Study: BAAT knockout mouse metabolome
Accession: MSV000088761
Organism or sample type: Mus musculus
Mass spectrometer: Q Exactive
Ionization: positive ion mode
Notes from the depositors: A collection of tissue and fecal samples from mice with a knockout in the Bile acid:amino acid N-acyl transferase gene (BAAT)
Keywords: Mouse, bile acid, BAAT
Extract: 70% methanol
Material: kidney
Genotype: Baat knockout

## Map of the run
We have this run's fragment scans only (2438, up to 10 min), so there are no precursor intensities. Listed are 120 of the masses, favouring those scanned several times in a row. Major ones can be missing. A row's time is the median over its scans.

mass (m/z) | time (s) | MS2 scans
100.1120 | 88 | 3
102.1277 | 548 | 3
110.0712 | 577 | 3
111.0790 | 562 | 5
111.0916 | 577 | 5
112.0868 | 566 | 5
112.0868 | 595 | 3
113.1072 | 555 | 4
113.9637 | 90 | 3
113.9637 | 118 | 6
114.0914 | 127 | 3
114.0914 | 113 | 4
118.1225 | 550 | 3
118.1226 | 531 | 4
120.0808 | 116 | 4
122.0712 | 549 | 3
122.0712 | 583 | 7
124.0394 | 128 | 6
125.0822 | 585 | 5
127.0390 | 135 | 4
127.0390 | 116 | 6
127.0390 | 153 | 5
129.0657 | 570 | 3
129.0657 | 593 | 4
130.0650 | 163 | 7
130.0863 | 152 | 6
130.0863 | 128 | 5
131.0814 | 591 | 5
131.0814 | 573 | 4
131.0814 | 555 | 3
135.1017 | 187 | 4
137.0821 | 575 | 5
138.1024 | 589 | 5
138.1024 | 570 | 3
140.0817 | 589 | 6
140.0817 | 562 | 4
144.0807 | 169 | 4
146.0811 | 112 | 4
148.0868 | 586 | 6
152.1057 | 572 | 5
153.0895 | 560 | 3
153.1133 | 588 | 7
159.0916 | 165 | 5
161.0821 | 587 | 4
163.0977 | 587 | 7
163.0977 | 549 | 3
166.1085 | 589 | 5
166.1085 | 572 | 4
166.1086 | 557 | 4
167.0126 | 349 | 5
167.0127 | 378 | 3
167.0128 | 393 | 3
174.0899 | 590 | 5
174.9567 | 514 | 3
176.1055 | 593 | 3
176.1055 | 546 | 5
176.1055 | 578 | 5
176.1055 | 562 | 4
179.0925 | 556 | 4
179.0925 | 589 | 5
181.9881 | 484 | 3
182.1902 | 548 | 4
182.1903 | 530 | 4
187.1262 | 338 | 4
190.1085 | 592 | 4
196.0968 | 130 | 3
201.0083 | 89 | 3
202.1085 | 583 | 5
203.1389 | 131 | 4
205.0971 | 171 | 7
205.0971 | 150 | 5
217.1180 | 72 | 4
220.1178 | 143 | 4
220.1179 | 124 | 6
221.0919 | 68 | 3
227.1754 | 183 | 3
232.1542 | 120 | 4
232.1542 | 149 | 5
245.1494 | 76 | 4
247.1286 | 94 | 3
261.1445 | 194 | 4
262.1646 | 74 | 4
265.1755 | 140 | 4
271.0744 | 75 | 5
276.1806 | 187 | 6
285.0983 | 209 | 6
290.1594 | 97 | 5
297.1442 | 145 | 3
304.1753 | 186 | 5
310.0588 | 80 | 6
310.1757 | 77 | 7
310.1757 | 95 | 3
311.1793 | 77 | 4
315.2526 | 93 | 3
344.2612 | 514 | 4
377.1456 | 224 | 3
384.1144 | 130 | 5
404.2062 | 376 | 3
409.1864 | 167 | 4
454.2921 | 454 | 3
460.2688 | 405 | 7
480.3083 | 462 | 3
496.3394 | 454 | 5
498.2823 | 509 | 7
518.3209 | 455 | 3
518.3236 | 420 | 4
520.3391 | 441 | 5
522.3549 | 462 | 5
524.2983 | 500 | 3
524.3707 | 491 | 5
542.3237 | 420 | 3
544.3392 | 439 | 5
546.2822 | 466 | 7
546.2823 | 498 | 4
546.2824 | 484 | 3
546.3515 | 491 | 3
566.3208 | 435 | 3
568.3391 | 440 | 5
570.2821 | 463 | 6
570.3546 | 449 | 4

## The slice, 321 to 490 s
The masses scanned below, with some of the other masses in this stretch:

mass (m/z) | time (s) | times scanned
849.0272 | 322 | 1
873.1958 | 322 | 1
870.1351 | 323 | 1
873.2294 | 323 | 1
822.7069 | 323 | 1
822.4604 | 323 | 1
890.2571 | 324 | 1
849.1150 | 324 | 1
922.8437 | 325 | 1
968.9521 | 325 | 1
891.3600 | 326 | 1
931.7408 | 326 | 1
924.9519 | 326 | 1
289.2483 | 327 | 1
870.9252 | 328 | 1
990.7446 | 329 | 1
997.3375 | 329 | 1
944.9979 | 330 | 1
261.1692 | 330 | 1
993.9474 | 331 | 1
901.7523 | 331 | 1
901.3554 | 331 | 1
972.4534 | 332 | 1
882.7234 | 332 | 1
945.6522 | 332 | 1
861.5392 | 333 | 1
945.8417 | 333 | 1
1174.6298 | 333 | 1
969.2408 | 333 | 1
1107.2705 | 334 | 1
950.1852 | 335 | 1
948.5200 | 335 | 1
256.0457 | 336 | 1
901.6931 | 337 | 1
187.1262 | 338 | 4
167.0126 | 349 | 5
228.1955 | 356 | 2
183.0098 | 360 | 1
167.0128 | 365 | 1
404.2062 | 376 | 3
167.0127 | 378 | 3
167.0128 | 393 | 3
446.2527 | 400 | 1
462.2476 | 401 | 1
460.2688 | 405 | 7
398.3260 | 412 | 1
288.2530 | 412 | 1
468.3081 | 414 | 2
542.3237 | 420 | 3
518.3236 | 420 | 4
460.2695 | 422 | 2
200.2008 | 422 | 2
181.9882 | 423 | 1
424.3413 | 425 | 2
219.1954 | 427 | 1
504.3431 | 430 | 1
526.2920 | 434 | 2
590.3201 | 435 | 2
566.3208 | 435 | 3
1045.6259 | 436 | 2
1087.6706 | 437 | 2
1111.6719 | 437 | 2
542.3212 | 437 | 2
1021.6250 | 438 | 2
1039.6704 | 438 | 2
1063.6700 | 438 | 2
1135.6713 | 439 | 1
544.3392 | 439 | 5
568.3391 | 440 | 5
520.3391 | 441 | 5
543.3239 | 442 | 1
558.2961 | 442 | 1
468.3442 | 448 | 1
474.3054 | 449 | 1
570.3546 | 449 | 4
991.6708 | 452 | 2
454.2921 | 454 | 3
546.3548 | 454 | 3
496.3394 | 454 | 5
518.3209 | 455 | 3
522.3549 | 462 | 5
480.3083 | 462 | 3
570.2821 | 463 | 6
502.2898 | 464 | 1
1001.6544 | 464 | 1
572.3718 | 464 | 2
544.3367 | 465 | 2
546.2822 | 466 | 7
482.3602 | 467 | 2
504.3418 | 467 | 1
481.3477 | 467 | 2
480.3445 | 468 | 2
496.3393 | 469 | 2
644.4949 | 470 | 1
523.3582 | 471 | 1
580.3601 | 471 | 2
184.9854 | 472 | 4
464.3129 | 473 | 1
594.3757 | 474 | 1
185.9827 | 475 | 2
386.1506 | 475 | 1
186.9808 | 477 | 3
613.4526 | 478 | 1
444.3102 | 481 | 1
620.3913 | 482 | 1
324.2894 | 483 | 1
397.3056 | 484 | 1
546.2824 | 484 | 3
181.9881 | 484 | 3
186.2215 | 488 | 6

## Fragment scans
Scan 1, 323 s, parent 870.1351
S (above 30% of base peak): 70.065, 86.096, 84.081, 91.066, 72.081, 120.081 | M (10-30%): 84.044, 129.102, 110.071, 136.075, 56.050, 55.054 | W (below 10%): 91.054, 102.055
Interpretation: Low-mass fragments fit 136.075 C8H10NO+, 129.102 C6H13N2O+, 120.081 C8H10N+, 110.071 C5H8N3+, 102.055 C4H8NO2+, 91.054 C7H7+, 86.096 C5H12N+, 84.081 C5H10N+, 84.044 C4H6NO+, 72.081 C4H10N+, 70.065 C4H8N+, 56.050 C3H6N+, 55.054 C4H7+. No formula scored well. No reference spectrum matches.

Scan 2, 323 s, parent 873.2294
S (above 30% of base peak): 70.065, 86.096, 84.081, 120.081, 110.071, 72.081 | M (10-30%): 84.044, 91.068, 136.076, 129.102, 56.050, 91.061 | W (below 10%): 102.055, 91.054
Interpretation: Low-mass fragments fit 136.076 C8H10NO+, 129.102 C6H13N2O+, 120.081 C8H10N+, 110.071 C5H8N3+, 102.055 C4H8NO2+, 91.054 C7H7+, 86.096 C5H12N+, 84.081 C5H10N+, 84.044 C4H6NO+, 72.081 C4H10N+, 70.065 C4H8N+, 56.050 C3H6N+. No formula scored well. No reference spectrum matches.

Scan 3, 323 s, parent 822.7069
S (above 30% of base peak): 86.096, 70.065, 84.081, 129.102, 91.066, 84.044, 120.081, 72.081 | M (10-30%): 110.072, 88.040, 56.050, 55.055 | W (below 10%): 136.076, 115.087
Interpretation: Low-mass fragments fit 136.076 C8H10NO+, 129.102 C6H13N2O+, 120.081 C8H10N+, 115.087 C5H11N2O+, 110.072 C5H8N3+, 88.040 C3H6NO2+, 86.096 C5H12N+, 84.081 C5H10N+, 84.044 C4H6NO+, 72.081 C4H10N+, 70.065 C4H8N+, 56.050 C3H6N+, 55.055 C4H7+. No formula scored well. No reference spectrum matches.

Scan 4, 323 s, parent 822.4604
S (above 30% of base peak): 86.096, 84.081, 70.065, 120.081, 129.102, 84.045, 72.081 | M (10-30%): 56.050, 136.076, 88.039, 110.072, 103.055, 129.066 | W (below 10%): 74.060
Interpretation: Low-mass fragments fit 136.076 C8H10NO+, 129.102 C6H13N2O+, 129.066 C5H9N2O2+, 120.081 C8H10N+, 110.072 C5H8N3+, 103.055 C8H7+, 88.039 C3H6NO2+, 86.096 C5H12N+, 84.081 C5H10N+, 84.045 C4H6NO+, 74.060 C3H8NO+, 72.081 C4H10N+, 70.065 C4H8N+, 56.050 C3H6N+. No formula scored well. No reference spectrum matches.

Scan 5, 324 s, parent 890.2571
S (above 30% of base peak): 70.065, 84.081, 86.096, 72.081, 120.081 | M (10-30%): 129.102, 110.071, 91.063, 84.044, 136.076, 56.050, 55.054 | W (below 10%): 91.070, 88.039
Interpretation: Low-mass fragments fit 136.076 C8H10NO+, 129.102 C6H13N2O+, 120.081 C8H10N+, 110.071 C5H8N3+, 88.039 C3H6NO2+, 86.096 C5H12N+, 84.081 C5H10N+, 84.044 C4H6NO+, 72.081 C4H10N+, 70.065 C4H8N+, 56.050 C3H6N+, 55.054 C4H7+. No formula scored well. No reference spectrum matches.

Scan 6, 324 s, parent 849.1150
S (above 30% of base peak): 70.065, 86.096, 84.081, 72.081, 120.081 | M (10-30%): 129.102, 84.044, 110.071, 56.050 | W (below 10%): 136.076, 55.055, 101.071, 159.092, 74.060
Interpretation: Low-mass fragments fit 159.092 C10H11N2+, 136.076 C8H10NO+, 129.102 C6H13N2O+, 120.081 C8H10N+, 110.071 C5H8N3+, 101.071 C4H9N2O+, 86.096 C5H12N+, 84.081 C5H10N+, 84.044 C4H6NO+, 74.060 C3H8NO+, 72.081 C4H10N+, 70.065 C4H8N+, 56.050 C3H6N+, 55.055 C4H7+. No formula scored well. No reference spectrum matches.

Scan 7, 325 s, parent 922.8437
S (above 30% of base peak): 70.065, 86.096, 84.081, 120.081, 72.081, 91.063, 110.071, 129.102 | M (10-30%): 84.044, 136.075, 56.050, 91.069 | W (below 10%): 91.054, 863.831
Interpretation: Low-mass fragments fit 136.075 C8H10NO+, 129.102 C6H13N2O+, 120.081 C8H10N+, 110.071 C5H8N3+, 91.054 C7H7+, 86.096 C5H12N+, 84.081 C5H10N+, 84.044 C4H6NO+, 72.081 C4H10N+, 70.065 C4H8N+, 56.050 C3H6N+. No formula scored well. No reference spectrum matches.

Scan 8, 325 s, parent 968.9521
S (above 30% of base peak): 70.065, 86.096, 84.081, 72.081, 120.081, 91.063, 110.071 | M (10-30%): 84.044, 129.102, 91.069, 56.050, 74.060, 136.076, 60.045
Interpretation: Low-mass fragments fit 136.076 C8H10NO+, 129.102 C6H13N2O+, 120.081 C8H10N+, 110.071 C5H8N3+, 86.096 C5H12N+, 84.081 C5H10N+, 84.044 C4H6NO+, 74.060 C3H8NO+, 72.081 C4H10N+, 70.065 C4H8N+, 60.045 C2H6NO+, 56.050 C3H6N+. No formula scored well. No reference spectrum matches.

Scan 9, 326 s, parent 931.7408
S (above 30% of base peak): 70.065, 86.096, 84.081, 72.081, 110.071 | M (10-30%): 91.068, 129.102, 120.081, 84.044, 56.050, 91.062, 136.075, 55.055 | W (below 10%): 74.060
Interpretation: Low-mass fragments fit 136.075 C8H10NO+, 129.102 C6H13N2O+, 120.081 C8H10N+, 110.071 C5H8N3+, 86.096 C5H12N+, 84.081 C5H10N+, 84.044 C4H6NO+, 74.060 C3H8NO+, 72.081 C4H10N+, 70.065 C4H8N+, 56.050 C3H6N+, 55.055 C4H7+. No formula scored well. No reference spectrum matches.

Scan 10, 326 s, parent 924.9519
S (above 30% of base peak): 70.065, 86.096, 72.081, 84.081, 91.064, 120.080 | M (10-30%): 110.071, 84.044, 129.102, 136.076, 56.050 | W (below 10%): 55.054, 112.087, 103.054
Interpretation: Low-mass fragments fit 136.076 C8H10NO+, 129.102 C6H13N2O+, 120.080 C8H10N+, 112.087 C5H10N3+, 110.071 C5H8N3+, 103.054 C8H7+, 86.096 C5H12N+, 84.081 C5H10N+, 84.044 C4H6NO+, 72.081 C4H10N+, 70.065 C4H8N+, 56.050 C3H6N+, 55.054 C4H7+. No formula scored well. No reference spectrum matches.

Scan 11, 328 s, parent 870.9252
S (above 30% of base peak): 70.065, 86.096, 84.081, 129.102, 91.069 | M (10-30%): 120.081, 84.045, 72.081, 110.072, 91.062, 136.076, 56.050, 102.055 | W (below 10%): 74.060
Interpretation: Low-mass fragments fit 136.076 C8H10NO+, 129.102 C6H13N2O+, 120.081 C8H10N+, 102.055 C4H8NO2+, 86.096 C5H12N+, 84.081 C5H10N+, 84.045 C4H6NO+, 74.060 C3H8NO+, 72.081 C4H10N+, 70.065 C4H8N+, 56.050 C3H6N+. No formula scored well. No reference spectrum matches.

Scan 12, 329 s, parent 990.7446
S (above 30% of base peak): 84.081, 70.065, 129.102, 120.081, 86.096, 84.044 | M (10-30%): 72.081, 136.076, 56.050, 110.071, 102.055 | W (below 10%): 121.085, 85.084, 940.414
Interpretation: Low-mass fragments fit 136.076 C8H10NO+, 129.102 C6H13N2O+, 120.081 C8H10N+, 110.071 C5H8N3+, 102.055 C4H8NO2+, 86.096 C5H12N+, 84.081 C5H10N+, 84.044 C4H6NO+, 72.081 C4H10N+, 70.065 C4H8N+, 56.050 C3H6N+. No formula scored well. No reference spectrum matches.

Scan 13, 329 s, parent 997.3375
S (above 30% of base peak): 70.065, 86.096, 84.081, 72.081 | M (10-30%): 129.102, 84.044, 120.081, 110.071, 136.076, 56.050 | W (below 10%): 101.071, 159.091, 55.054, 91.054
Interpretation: Low-mass fragments fit 159.091 C10H11N2+, 136.076 C8H10NO+, 129.102 C6H13N2O+, 120.081 C8H10N+, 110.071 C5H8N3+, 101.071 C4H9N2O+, 91.054 C7H7+, 86.096 C5H12N+, 84.081 C5H10N+, 84.044 C4H6NO+, 72.081 C4H10N+, 70.065 C4H8N+, 56.050 C3H6N+, 55.054 C4H7+. No formula scored well. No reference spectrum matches.

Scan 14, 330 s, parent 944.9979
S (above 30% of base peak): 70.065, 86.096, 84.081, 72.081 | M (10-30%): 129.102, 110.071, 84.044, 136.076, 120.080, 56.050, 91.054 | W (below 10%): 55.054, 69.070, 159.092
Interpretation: Low-mass fragments fit 159.092 C10H11N2+, 136.076 C8H10NO+, 129.102 C6H13N2O+, 120.080 C8H10N+, 110.071 C5H8N3+, 91.054 C7H7+, 86.096 C5H12N+, 84.081 C5H10N+, 84.044 C4H6NO+, 72.081 C4H10N+, 70.065 C4H8N+, 69.070 C5H9+, 56.050 C3H6N+, 55.054 C4H7+. No formula scored well. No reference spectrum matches.

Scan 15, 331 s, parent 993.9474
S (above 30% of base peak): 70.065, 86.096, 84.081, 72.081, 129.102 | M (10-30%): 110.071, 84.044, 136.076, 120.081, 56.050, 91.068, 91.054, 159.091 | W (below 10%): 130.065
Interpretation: Low-mass fragments fit 136.076 C8H10NO+, 130.065 C9H8N+, 129.102 C6H13N2O+, 120.081 C8H10N+, 110.071 C5H8N3+, 91.054 C7H7+, 86.096 C5H12N+, 84.081 C5H10N+, 84.044 C4H6NO+, 72.081 C4H10N+, 70.065 C4H8N+, 56.050 C3H6N+. No formula scored well. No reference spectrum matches.

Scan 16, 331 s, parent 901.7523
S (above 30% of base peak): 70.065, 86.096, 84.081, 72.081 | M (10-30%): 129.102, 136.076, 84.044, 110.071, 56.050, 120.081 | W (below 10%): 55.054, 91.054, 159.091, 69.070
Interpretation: Low-mass fragments fit 159.091 C10H11N2+, 136.076 C8H10NO+, 129.102 C6H13N2O+, 120.081 C8H10N+, 110.071 C5H8N3+, 91.054 C7H7+, 86.096 C5H12N+, 84.081 C5H10N+, 84.044 C4H6NO+, 72.081 C4H10N+, 70.065 C4H8N+, 69.070 C5H9+, 56.050 C3H6N+, 55.054 C4H7+. No formula scored well. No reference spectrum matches.

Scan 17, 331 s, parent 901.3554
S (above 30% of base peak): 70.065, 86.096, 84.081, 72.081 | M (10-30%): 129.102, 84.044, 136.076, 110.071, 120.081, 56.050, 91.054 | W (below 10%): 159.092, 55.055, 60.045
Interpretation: Low-mass fragments fit 159.092 C10H11N2+, 136.076 C8H10NO+, 129.102 C6H13N2O+, 120.081 C8H10N+, 110.071 C5H8N3+, 91.054 C7H7+, 86.096 C5H12N+, 84.081 C5H10N+, 84.044 C4H6NO+, 72.081 C4H10N+, 70.065 C4H8N+, 60.045 C2H6NO+, 56.050 C3H6N+, 55.055 C4H7+. No formula scored well. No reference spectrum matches.

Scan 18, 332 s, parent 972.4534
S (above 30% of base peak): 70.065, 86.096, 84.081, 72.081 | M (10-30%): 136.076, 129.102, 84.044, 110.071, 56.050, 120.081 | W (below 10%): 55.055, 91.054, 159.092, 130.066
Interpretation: Low-mass fragments fit 136.076 C8H10NO+, 129.102 C6H13N2O+, 120.081 C8H10N+, 110.071 C5H8N3+, 91.054 C7H7+, 86.096 C5H12N+, 84.081 C5H10N+, 84.044 C4H6NO+, 72.081 C4H10N+, 70.065 C4H8N+, 56.050 C3H6N+, 55.055 C4H7+. No formula scored well. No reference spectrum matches.

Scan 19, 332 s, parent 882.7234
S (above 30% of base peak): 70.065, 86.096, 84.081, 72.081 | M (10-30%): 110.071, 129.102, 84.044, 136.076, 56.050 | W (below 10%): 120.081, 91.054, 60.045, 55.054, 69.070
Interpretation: Low-mass fragments fit 136.076 C8H10NO+, 129.102 C6H13N2O+, 120.081 C8H10N+, 110.071 C5H8N3+, 91.054 C7H7+, 86.096 C5H12N+, 84.081 C5H10N+, 84.044 C4H6NO+, 72.081 C4H10N+, 70.065 C4H8N+, 69.070 C5H9+, 60.045 C2H6NO+, 56.050 C3H6N+, 55.054 C4H7+. No formula scored well. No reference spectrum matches.

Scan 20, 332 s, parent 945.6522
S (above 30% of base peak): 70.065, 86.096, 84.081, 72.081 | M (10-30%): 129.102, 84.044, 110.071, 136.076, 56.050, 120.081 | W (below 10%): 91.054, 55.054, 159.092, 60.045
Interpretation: Low-mass fragments fit 159.092 C10H11N2+, 136.076 C8H10NO+, 129.102 C6H13N2O+, 120.081 C8H10N+, 110.071 C5H8N3+, 91.054 C7H7+, 86.096 C5H12N+, 84.081 C5H10N+, 84.044 C4H6NO+, 72.081 C4H10N+, 70.065 C4H8N+, 60.045 C2H6NO+, 56.050 C3H6N+, 55.054 C4H7+. No formula scored well. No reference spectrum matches.

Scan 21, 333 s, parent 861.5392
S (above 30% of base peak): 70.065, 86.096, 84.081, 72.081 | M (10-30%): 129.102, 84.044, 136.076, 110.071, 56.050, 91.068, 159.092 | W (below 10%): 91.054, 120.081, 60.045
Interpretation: Low-mass fragments fit 159.092 C10H11N2+, 136.076 C8H10NO+, 129.102 C6H13N2O+, 120.081 C8H10N+, 110.071 C5H8N3+, 91.054 C7H7+, 86.096 C5H12N+, 84.081 C5H10N+, 84.044 C4H6NO+, 72.081 C4H10N+, 70.065 C4H8N+, 60.045 C2H6NO+, 56.050 C3H6N+. No formula scored well. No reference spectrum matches.

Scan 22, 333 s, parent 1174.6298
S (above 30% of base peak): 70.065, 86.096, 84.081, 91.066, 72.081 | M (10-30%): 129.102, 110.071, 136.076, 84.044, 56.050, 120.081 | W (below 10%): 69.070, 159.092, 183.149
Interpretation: Low-mass fragments fit 159.092 C10H11N2+, 136.076 C8H10NO+, 129.102 C6H13N2O+, 120.081 C8H10N+, 110.071 C5H8N3+, 86.096 C5H12N+, 84.081 C5H10N+, 84.044 C4H6NO+, 72.081 C4H10N+, 70.065 C4H8N+, 69.070 C5H9+, 56.050 C3H6N+. No formula scored well. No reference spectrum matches.

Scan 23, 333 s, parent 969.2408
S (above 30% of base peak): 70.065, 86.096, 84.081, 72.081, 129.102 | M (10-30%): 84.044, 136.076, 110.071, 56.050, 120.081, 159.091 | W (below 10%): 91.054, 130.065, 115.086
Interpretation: Low-mass fragments fit 159.091 C10H11N2+, 136.076 C8H10NO+, 130.065 C9H8N+, 129.102 C6H13N2O+, 120.081 C8H10N+, 115.086 C5H11N2O+, 110.071 C5H8N3+, 91.054 C7H7+, 86.096 C5H12N+, 84.081 C5H10N+, 84.044 C4H6NO+, 72.081 C4H10N+, 70.065 C4H8N+, 56.050 C3H6N+. No formula scored well. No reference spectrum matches.

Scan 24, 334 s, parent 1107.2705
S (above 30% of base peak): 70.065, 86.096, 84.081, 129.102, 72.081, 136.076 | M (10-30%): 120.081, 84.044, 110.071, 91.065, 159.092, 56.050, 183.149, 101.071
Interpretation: Low-mass fragments fit 159.092 C10H11N2+, 136.076 C8H10NO+, 129.102 C6H13N2O+, 120.081 C8H10N+, 110.071 C5H8N3+, 101.071 C4H9N2O+, 86.096 C5H12N+, 84.081 C5H10N+, 84.044 C4H6NO+, 72.081 C4H10N+, 70.065 C4H8N+, 56.050 C3H6N+. No formula scored well. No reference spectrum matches.

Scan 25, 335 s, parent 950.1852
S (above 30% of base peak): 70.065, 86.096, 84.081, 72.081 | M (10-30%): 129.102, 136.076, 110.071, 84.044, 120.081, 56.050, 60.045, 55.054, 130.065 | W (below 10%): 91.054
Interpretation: Low-mass fragments fit 136.076 C8H10NO+, 130.065 C9H8N+, 129.102 C6H13N2O+, 120.081 C8H10N+, 110.071 C5H8N3+, 91.054 C7H7+, 86.096 C5H12N+, 84.081 C5H10N+, 84.044 C4H6NO+, 72.081 C4H10N+, 70.065 C4H8N+, 60.045 C2H6NO+, 56.050 C3H6N+, 55.054 C4H7+. No formula scored well. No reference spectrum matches.

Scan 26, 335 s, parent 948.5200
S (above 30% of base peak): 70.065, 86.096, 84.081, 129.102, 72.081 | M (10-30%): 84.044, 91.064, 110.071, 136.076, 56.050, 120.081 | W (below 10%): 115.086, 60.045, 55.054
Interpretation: Low-mass fragments fit 136.076 C8H10NO+, 129.102 C6H13N2O+, 120.081 C8H10N+, 115.086 C5H11N2O+, 110.071 C5H8N3+, 86.096 C5H12N+, 84.081 C5H10N+, 84.044 C4H6NO+, 72.081 C4H10N+, 70.065 C4H8N+, 60.045 C2H6NO+, 56.050 C3H6N+, 55.054 C4H7+. No formula scored well. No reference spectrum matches.

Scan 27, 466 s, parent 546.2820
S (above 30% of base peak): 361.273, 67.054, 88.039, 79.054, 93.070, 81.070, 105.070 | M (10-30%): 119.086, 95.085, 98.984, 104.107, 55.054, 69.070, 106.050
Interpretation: Tentatively the lipid LPS 20:4 (C26H44NO9P, [M+H]+). Confidence 0.59.
Peak formulas, by exact mass:
- m/z 55.054 C4H7+
- m/z 67.054 C5H7+
- m/z 69.070 C5H9+
- m/z 79.054 C6H7+
- m/z 81.070 C6H9+
- m/z 88.039 C3H6NO2+
- m/z 93.070 C7H9+
- m/z 95.085 C7H11+
- m/z 98.984 H4O4P+
- m/z 104.107 C5H14NO+
- m/z 105.070 C8H9+
- m/z 106.050 C3H8NO3+
- m/z 119.086 C9H11+
- m/z 361.273 C23H37O3+

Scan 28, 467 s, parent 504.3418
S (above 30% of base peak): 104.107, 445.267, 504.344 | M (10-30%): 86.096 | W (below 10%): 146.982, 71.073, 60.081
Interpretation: Tentatively the lipid LPC O-16:0 (C24H52NO6P, [M+Na]+). Confidence 0.64.
Peak formulas, by exact mass:
- m/z 86.096 C5H12N+
- m/z 104.107 C5H14NO+
- m/z 146.982 C2H5NaO4P+
- m/z 445.267 C21H43NaO6P+
- m/z 504.344 C24H52NNaO6P+ (precursor)

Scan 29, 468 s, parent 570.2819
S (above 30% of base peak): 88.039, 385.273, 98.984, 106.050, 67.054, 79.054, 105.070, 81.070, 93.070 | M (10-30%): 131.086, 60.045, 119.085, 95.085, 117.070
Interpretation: Tentatively the lipid LPS 22:6 (C28H44NO9P, [M+H]+). Confidence 0.58.
Peak formulas, by exact mass:
- m/z 60.045 C2H6NO+
- m/z 67.054 C5H7+
- m/z 79.054 C6H7+
- m/z 81.070 C6H9+
- m/z 88.039 C3H6NO2+
- m/z 93.070 C7H9+
- m/z 95.085 C7H11+
- m/z 98.984 H4O4P+
- m/z 105.070 C8H9+
- m/z 106.050 C3H8NO3+
- m/z 117.070 C9H9+
- m/z 119.085 C9H11+
- m/z 131.086 C10H11+
- m/z 385.273 C25H37O3+

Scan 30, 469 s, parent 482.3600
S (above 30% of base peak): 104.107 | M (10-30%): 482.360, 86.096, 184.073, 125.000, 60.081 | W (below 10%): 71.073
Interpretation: Comes out with scan 28, and together they fit one molecule, C24H52NO6P, as [M+Na]+ there and [M+H]+ here. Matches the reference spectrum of LPC O-16:0: C24H52NO6P, ion [M+H]+. Compound class: ether lysophosphatidylcholine.
Peak formulas, by exact mass:
- m/z 60.081 C3H10N+
- m/z 86.096 C5H12N+
- m/z 104.107 C5H14NO+
- m/z 125.000 C2H6O4P+
- m/z 184.073 C5H15NO4P+
- m/z 482.360 C24H53NO6P+ (precursor)

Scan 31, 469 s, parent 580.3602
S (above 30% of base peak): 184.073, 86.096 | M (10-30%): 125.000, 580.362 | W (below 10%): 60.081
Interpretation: C28H55NO9P+; most likely C28H54NO9P as [M+H]+. No structure assigned. Confidence 0.79. Class: Glycerophospholipids.
Peak formulas, by exact mass:
- m/z 60.081 C3H10N+
- m/z 86.096 C5H12N+
- m/z 125.000 C2H6O4P+
- m/z 184.073 C5H15NO4P+
- m/z 580.362 C28H55NO9P+ (precursor)

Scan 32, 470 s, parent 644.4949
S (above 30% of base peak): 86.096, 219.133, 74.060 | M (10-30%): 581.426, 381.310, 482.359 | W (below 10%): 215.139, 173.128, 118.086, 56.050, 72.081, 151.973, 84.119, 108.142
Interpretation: C33H66N5O7+; most likely C33H62N4O7 as [M+NH4]+. No structure assigned. Confidence 0.84.
Peak formulas, by exact mass:
- m/z 56.050 C3H6N+
- m/z 72.081 C4H10N+
- m/z 74.060 C3H8NO+
- m/z 86.096 C5H12N+
- m/z 118.086 C5H12NO2+
- m/z 173.128 C8H17N2O2+
- m/z 215.139 C10H19N2O3+
- m/z 219.133 C9H19N2O4+
- m/z 381.310 C22H41N2O3+
- m/z 482.359 C26H48N3O5+
- m/z 581.426 C31H57N4O6+

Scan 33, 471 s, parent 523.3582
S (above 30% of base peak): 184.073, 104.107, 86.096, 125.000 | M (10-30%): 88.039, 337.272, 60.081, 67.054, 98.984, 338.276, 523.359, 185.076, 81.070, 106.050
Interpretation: Composition C26H53NO7P+; not identified further. Confidence 0.98. Class: Glycerophospholipids. What was isolated is the M+1 isotope of that ion.

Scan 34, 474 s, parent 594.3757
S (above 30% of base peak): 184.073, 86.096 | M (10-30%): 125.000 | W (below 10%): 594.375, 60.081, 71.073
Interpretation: Likely the lipid PC 21:1;O (C29H57NO9P, [M]+). Confidence 0.85.
Peak formulas, by exact mass:
- m/z 60.081 C3H10N+
- m/z 86.096 C5H12N+
- m/z 125.000 C2H6O4P+
- m/z 184.073 C5H15NO4P+
- m/z 594.375 C29H57NO9P+ (precursor)

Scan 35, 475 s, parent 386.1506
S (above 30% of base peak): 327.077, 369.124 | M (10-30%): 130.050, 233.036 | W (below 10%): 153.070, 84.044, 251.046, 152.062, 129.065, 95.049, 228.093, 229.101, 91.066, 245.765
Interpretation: C21H25NO4P+; most likely C21H21O4P as [M+NH4]+. No structure assigned. Confidence 0.90. Class: Organic phosphoric acids and derivatives. A better scan would help confirm this.
Chance of each structure for C21H21O4P [M+NH4]+:
- 2-Isopropylphenyl diphenyl phosphate, CC(C)c1ccccc1OP(=O)(Oc1ccccc1)Oc1ccccc1 0.14
- diphenyl (4-propan-2-ylphenyl) phosphate, CC(C)c1ccc(OP(=O)(Oc2ccccc2)Oc2ccccc2)cc1 0.04
- none of these 0.82
Peak formulas, by exact mass:
- m/z 95.049 C6H7O+
- m/z 153.070 C12H9+
- m/z 229.101 C18H13+
- m/z 233.036 C12H10O3P+
- m/z 251.046 C12H12O4P+
- m/z 327.077 C18H16O4P+
- m/z 369.124 C21H22O4P+

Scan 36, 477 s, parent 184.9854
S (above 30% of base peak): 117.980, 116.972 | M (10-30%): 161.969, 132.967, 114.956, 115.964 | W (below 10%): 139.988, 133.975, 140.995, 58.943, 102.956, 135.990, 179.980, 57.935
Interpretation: Reads as inorganic or metal-containing ion. Confidence 0.80.

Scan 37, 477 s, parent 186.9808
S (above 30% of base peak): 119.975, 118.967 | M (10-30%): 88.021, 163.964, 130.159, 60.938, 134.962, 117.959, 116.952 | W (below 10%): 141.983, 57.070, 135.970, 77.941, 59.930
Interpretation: Reads as inorganic or metal-containing ion. Confidence 0.80.

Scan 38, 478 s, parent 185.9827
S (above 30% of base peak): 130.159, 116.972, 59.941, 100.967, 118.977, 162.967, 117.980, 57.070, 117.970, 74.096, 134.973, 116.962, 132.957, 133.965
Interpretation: Reads as inorganic or metal-containing ion. Confidence 0.80.

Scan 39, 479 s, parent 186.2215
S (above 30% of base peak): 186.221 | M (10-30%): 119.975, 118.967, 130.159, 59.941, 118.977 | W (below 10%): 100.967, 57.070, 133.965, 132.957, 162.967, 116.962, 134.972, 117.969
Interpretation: Composition C12H28N+; not identified further.

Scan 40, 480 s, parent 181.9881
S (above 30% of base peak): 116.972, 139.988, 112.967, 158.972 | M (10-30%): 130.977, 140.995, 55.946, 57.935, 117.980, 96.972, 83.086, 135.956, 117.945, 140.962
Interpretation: Reads as inorganic or metal-containing ion. Confidence 0.80.

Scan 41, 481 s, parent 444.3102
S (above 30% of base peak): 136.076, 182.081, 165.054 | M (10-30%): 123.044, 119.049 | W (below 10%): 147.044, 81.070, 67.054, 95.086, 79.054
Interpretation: Tentatively the lipid FA 18:2 amide of tyrosine (C27H41NO4, [M+H]+). Confidence 0.59.
Peak formulas, by exact mass:
- m/z 67.054 C5H7+
- m/z 81.070 C6H9+
- m/z 95.086 C7H11+
- m/z 119.049 C8H7O+
- m/z 123.044 C7H7O2+
- m/z 136.076 C8H10NO+
- m/z 147.044 C9H7O2+
- m/z 165.054 C9H9O3+
- m/z 182.081 C9H12NO3+

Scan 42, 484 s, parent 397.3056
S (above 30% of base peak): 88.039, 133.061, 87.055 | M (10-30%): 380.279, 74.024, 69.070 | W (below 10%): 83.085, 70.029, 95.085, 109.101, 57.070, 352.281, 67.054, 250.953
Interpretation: Tentatively the lipid FA 18:1 amide of asparagine (C22H40N2O4, [M+H]+). Confidence 0.63.
Peak formulas, by exact mass:
- m/z 57.070 C4H9+
- m/z 67.054 C5H7+
- m/z 69.070 C5H9+
- m/z 70.029 C3H4NO+
- m/z 74.024 C2H4NO2+
- m/z 83.085 C6H11+
- m/z 87.055 C3H7N2O+
- m/z 88.039 C3H6NO2+
- m/z 95.085 C7H11+
- m/z 109.101 C8H13+
- m/z 133.061 C4H9N2O3+
- m/z 380.279 C22H38NO4+

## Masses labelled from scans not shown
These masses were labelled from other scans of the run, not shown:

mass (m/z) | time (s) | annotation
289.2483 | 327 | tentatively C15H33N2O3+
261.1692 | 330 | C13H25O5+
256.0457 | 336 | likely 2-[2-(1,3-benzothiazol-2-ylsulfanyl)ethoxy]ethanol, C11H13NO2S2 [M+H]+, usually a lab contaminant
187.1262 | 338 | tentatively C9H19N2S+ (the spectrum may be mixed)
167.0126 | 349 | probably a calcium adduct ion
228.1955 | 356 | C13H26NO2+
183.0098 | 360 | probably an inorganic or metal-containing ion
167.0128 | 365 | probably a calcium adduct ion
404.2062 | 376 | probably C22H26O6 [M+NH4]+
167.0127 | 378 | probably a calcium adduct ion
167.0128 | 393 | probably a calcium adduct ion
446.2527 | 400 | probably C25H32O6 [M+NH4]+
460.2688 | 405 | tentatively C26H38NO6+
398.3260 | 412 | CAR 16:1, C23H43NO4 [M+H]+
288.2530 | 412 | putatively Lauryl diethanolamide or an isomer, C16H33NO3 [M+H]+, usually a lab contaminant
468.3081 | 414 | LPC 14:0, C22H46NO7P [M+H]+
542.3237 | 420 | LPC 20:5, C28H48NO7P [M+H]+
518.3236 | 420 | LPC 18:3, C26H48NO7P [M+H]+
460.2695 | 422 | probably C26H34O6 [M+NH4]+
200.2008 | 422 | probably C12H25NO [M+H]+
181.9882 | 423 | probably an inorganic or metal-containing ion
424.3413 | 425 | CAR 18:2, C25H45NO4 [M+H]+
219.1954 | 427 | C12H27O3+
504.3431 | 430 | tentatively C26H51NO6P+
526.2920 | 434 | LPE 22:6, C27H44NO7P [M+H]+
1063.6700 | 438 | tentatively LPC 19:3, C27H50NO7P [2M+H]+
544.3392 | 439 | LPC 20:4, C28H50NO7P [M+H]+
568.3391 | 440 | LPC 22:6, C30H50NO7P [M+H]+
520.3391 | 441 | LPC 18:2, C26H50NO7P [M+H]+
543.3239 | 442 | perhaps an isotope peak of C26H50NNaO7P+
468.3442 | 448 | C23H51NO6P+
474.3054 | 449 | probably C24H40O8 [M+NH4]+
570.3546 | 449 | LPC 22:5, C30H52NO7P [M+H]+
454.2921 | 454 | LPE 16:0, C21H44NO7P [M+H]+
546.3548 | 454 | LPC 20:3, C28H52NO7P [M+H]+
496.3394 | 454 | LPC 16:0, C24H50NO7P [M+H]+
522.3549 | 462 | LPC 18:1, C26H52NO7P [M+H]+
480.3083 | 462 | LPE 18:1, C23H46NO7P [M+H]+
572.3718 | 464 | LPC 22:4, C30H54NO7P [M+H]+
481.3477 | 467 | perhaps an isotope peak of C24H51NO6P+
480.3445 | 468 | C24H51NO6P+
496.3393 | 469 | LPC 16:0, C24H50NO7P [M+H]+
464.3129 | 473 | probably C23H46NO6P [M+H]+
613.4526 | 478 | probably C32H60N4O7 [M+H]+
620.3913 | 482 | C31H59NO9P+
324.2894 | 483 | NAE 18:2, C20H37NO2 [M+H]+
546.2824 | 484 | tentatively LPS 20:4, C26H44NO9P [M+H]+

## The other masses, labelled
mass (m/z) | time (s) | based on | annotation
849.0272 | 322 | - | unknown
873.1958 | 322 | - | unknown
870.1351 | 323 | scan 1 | unknown
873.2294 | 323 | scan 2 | unknown
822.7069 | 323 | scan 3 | unknown
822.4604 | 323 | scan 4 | unknown
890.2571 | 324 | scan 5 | unknown
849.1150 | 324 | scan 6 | unknown
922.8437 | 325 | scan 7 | unknown
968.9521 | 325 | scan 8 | unknown
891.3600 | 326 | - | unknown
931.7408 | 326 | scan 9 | unknown
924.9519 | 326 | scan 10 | unknown
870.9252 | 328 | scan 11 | unknown
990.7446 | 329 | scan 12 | unknown
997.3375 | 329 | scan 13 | unknown
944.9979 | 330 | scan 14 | unknown
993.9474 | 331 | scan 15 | unknown
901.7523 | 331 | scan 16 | unknown
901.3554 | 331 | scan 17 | unknown
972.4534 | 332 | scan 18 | unknown
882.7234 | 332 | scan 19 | unknown
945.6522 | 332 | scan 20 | unknown
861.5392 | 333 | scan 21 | unknown
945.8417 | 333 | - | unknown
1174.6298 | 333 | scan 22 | unknown
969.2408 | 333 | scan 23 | unknown
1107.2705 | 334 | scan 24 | unknown
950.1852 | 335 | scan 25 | unknown
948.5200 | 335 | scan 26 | unknown
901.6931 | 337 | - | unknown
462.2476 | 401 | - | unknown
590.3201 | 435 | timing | probably [M+Na]+ of the molecule that gives 568.3391 (LPC 22:6)
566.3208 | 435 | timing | probably [M+Na]+ of the molecule that gives 544.3392 (LPC 20:4)
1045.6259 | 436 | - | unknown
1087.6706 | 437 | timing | probably [2M+H]+ of the molecule that gives 544.3392 (LPC 20:4)
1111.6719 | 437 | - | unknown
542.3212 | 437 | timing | probably [M+Na]+ of the molecule that gives 520.3391 (LPC 18:2)
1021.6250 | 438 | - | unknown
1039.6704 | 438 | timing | probably [2M+H]+ of the molecule that gives 520.3391 (LPC 18:2)
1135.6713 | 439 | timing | probably [2M+H]+ of the molecule that gives 568.3391 (LPC 22:6)
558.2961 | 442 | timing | probably [M+K]+ of the molecule that gives 520.3391 (LPC 18:2)
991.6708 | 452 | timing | probably [2M+H]+ of the molecule that gives 496.3394 (LPC 16:0)
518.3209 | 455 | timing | probably [M+Na]+ of the molecule that gives 496.3394 (LPC 16:0)
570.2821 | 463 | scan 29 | tentatively LPS 22:6, C28H44NO9P [M+H]+
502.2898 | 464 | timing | probably [M+Na]+ of the molecule that gives 480.3083 (LPE 18:1)
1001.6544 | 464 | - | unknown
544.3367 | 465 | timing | probably [M+Na]+ of the molecule that gives 522.3549 (LPC 18:1)
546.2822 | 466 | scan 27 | tentatively LPS 20:4, C26H44NO9P [M+H]+
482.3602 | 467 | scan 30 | putatively LPC O-16:0, C24H52NO6P [M+H]+
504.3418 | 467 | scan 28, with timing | probably [M+Na]+ of the molecule that gives 482.3602 (putatively LPC O-16:0)
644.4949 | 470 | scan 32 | probably C33H62N4O7 [M+NH4]+
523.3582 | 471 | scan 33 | perhaps an isotope peak of C26H53NO7P+
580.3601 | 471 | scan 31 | probably C28H54NO9P [M+H]+
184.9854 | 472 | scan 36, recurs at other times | probably an inorganic or metal-containing ion (perhaps background, or a peak's tail)
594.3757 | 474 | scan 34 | likely PC 21:1;O, C29H57NO9P [M]+
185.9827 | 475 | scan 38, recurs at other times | probably an inorganic or metal-containing ion (perhaps background, or a peak's tail)
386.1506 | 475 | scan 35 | probably C21H21O4P [M+NH4]+
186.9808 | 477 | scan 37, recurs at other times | probably an inorganic or metal-containing ion (perhaps background, or a peak's tail)
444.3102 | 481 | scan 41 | tentatively FA 18:2 amide of tyrosine, C27H41NO4 [M+H]+
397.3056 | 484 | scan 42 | tentatively FA 18:1 amide of asparagine, C22H40N2O4 [M+H]+
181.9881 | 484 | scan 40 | probably an inorganic or metal-containing ion
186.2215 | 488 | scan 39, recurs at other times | probably C12H28N+ (perhaps background, or a peak's tail)

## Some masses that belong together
- At 439 s, 3 masses probably come from one molecule, LPC 20:4 (C28H50NO7P): 544.3392 [M+H]+, 566.3208 [M+Na]+ and 1087.6706 [2M+H]+.
- At 440 s, 3 masses probably come from one molecule, LPC 22:6 (C30H50NO7P): 568.3391 [M+H]+, 590.3201 [M+Na]+ and 1135.6713 [2M+H]+.
- At 441 s, 4 masses probably come from one molecule, LPC 18:2 (C26H50NO7P): 520.3391 [M+H]+, 542.3212 [M+Na]+, 558.2961 [M+K]+ and 1039.6704 [2M+H]+.
- At 454 s, 3 masses probably come from one molecule, LPC 16:0 (C24H50NO7P): 496.3394 [M+H]+, 518.3209 [M+Na]+ and 991.6708 [2M+H]+.
- At 462 s, 2 masses probably come from one molecule, LPC 18:1 (C26H52NO7P): 522.3549 [M+H]+ and 544.3367 [M+Na]+.
- At 462 s, 2 masses probably come from one molecule, LPE 18:1 (C23H46NO7P): 480.3083 [M+H]+ and 502.2898 [M+Na]+.
- At 467 s, 2 masses probably come from one molecule, putatively LPC O-16:0 (C24H52NO6P): 482.3602 [M+H]+ and 504.3418 [M+Na]+.